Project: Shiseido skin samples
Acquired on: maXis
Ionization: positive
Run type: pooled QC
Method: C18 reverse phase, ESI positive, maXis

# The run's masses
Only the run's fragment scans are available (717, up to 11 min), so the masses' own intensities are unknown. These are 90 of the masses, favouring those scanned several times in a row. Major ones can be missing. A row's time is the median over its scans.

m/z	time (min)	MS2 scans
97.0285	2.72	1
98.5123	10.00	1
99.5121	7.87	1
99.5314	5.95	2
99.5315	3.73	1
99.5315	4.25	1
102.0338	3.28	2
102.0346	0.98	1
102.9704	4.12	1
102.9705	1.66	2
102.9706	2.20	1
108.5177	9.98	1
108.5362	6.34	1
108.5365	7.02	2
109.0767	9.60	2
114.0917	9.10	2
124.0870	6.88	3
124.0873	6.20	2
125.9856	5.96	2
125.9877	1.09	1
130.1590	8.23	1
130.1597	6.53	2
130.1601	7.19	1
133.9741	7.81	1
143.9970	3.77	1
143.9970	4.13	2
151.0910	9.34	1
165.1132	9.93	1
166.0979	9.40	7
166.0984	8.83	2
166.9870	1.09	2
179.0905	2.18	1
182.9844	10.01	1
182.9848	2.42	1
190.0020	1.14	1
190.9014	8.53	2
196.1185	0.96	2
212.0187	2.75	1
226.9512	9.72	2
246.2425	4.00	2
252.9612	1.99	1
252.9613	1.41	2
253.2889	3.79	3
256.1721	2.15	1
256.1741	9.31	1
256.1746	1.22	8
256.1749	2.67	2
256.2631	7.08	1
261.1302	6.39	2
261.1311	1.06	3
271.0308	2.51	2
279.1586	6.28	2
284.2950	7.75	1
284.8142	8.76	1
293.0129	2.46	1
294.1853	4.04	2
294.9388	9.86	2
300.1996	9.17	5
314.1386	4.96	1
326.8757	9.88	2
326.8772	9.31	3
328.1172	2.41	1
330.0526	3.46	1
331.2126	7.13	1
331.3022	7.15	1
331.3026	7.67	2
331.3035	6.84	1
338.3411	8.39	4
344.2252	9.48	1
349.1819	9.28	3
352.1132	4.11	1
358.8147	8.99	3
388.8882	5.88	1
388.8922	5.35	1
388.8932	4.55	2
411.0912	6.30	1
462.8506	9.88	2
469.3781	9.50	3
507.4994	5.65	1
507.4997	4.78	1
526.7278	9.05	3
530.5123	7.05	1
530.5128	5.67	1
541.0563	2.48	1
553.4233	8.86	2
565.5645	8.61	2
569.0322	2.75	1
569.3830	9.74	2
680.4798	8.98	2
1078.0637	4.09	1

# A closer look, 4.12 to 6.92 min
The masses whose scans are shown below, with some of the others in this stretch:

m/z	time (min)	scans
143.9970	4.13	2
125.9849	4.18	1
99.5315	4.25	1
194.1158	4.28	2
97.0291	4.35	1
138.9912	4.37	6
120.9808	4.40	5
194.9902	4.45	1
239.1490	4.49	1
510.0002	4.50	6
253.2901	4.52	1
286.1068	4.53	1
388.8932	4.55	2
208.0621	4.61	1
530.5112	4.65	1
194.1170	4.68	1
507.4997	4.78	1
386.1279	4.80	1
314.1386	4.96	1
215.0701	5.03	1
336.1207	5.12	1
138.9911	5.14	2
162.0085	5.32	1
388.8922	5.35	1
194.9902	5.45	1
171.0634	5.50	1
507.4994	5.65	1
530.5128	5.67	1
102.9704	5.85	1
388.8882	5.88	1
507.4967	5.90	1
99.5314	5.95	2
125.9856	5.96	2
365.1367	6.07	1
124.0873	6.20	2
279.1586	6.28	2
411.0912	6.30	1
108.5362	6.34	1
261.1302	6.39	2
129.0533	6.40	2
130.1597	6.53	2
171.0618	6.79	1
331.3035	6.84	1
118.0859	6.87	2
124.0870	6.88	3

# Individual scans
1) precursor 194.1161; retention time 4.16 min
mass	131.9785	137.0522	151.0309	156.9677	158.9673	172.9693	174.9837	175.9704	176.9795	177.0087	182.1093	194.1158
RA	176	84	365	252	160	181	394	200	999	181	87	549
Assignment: Ion formula probably C11H16NO2+. A better scan would help confirm this. Much of the strong signal is not assigned to this ion.

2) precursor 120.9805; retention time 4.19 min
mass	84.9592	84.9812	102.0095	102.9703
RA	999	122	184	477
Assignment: Likely calcium adduct ion: CaCH5O4+. A better scan would help confirm this. (p = 0.79)

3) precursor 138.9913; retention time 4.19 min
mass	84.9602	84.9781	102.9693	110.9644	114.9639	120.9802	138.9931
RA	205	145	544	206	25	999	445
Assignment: Likely calcium adduct ion: CaCH7O5+. (p = 0.79)

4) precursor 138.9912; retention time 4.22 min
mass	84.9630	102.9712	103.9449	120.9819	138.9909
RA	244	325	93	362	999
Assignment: Likely calcium adduct ion: CaCH7O5+. (p = 0.79)

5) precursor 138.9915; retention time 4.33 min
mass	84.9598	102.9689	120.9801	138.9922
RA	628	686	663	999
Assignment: Likely calcium adduct ion: CaCH7O5+. (p = 0.79)

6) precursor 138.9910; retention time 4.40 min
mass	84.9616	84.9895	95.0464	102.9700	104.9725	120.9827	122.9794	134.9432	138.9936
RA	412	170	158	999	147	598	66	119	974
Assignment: Likely calcium adduct ion: CaCH7O5+. (p = 0.79)

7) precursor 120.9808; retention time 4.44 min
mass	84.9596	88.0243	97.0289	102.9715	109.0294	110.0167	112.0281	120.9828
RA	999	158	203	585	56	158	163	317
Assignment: Reads as inorganic or metal-containing ion. A better scan would help confirm this. (p = 0.75)

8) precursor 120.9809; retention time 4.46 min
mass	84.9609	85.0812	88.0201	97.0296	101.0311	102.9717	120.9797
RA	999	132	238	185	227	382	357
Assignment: Reads as inorganic or metal-containing ion. A better scan would help confirm this. (p = 0.77)

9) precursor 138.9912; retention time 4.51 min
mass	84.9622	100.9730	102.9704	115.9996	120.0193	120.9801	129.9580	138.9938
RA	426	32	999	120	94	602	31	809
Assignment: Reads as metal adduct ion. (p = 0.56)

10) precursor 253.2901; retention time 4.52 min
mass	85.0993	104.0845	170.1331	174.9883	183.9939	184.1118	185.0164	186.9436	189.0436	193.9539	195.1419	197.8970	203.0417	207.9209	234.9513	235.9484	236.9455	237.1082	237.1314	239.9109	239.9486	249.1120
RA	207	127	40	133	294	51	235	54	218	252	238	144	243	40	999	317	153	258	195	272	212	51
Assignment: Ion formula probably C18H37+. A better scan would help confirm this. Much of the strong signal is not assigned to this ion.

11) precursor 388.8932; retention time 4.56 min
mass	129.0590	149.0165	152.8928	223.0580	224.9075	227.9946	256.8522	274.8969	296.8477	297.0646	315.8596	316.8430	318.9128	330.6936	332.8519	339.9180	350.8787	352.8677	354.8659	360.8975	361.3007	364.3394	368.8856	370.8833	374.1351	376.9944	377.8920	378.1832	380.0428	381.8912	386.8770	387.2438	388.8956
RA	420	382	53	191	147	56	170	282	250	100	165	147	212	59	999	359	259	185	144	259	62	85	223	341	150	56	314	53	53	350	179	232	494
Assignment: Precursor loses H2O to 370.8833, HF to 368.8856, CO to 360.8975, C5H8O4 to 256.8522. No formula scored well. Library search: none.

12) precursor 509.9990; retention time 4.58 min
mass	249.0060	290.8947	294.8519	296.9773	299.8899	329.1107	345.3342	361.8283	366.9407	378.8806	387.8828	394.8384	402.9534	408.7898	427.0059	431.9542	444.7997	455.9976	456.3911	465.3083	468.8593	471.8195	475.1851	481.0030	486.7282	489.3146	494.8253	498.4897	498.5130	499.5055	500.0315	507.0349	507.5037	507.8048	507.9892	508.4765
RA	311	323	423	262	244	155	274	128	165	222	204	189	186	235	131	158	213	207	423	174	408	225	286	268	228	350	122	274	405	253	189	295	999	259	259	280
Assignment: Precursor loses C6H6 to 431.9542. No formula scored well. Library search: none.

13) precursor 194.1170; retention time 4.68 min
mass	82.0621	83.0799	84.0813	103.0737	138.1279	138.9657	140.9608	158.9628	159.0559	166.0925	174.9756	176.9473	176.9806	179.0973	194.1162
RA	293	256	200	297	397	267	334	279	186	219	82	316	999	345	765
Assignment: Ion formula probably C11H16NO2+. A better scan would help confirm this. Much of the strong signal is not assigned to this ion.

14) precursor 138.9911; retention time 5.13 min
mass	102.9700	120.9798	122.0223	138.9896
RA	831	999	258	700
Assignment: Likely calcium adduct ion: CaCH7O5+. (p = 0.79)

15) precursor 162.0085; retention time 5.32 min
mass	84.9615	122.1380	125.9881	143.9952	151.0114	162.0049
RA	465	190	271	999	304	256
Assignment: Reads as inorganic or metal-containing ion. A better scan would help confirm this. (p = 0.76)

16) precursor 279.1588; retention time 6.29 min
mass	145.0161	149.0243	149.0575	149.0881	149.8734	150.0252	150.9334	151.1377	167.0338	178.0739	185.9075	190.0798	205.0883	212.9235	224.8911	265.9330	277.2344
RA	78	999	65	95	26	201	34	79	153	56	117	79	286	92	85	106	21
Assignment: Tentatively Dibutyl phthalate, CCCCOC(=O)c1ccccc1C(=O)OCCCC or a related isomer (C16H22O4, [M+H]+). A better scan would help confirm this. (p = 0.59).
Chance of each structure for C16H22O4 [M+H]+:
Dibutyl phthalate, CCCCOC(=O)c1ccccc1C(=O)OCCCC (31%)
Diisobutyl phthalate, CC(C)COC(=O)c1ccccc1C(=O)OCC(C)C (3%)
none of these (66%)
Annotated peaks:
149.0243 = C8H5O3+
167.0338 = C8H7O4+
205.0883 = C12H13O3+ (loss of C4H10O)

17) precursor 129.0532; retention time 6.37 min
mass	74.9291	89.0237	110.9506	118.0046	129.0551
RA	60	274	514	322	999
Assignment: Ion formula probably C6H9O3+. May be an in-source fragment.

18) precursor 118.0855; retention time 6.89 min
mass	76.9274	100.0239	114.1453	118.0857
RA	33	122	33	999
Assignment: Ion formula probably C5H12NO2+.

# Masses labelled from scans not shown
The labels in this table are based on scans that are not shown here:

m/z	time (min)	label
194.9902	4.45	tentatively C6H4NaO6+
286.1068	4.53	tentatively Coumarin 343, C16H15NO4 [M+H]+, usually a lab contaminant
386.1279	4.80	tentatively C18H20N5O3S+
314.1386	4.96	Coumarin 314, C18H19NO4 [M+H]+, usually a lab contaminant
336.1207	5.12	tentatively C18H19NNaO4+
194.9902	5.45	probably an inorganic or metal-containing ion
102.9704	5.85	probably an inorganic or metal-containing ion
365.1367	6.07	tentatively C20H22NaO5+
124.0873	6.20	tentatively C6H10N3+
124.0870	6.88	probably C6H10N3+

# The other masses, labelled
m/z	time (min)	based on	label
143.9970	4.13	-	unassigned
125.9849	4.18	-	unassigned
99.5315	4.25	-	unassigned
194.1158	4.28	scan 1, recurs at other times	tentatively C11H16NO2+ (the spectrum may be mixed) (perhaps background, or a peak's tail)
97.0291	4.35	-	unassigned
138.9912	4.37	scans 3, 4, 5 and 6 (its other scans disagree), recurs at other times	probably a calcium adduct ion (perhaps background, or a peak's tail)
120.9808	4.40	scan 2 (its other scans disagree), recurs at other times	probably a calcium adduct ion (perhaps background, or a peak's tail)
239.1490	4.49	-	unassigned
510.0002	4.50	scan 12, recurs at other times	unassigned (perhaps background, or a peak's tail)
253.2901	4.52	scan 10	tentatively C18H37+ (the spectrum may be mixed)
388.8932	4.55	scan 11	unassigned
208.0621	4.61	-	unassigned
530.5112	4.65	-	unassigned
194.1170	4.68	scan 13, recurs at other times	tentatively C11H16NO2+ (the spectrum may be mixed) (perhaps background, or a peak's tail)
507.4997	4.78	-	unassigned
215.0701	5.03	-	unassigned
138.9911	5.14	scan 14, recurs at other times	probably a calcium adduct ion (perhaps background, or a peak's tail)
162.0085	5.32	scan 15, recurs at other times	probably an inorganic or metal-containing ion (perhaps background, or a peak's tail)
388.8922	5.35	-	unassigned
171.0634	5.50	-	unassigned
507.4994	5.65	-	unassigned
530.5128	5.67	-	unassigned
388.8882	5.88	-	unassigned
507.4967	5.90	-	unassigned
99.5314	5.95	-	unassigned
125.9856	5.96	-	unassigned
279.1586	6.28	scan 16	tentatively Dibutyl phthalate or an isomer, C16H22O4 [M+H]+, usually a lab contaminant
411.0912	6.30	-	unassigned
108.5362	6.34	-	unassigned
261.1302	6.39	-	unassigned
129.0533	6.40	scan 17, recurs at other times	tentatively C6H9O3+ (perhaps background, or a peak's tail)
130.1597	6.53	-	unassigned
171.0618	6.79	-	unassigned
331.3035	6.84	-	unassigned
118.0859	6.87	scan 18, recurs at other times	tentatively C5H12NO2+ (perhaps background, or a peak's tail)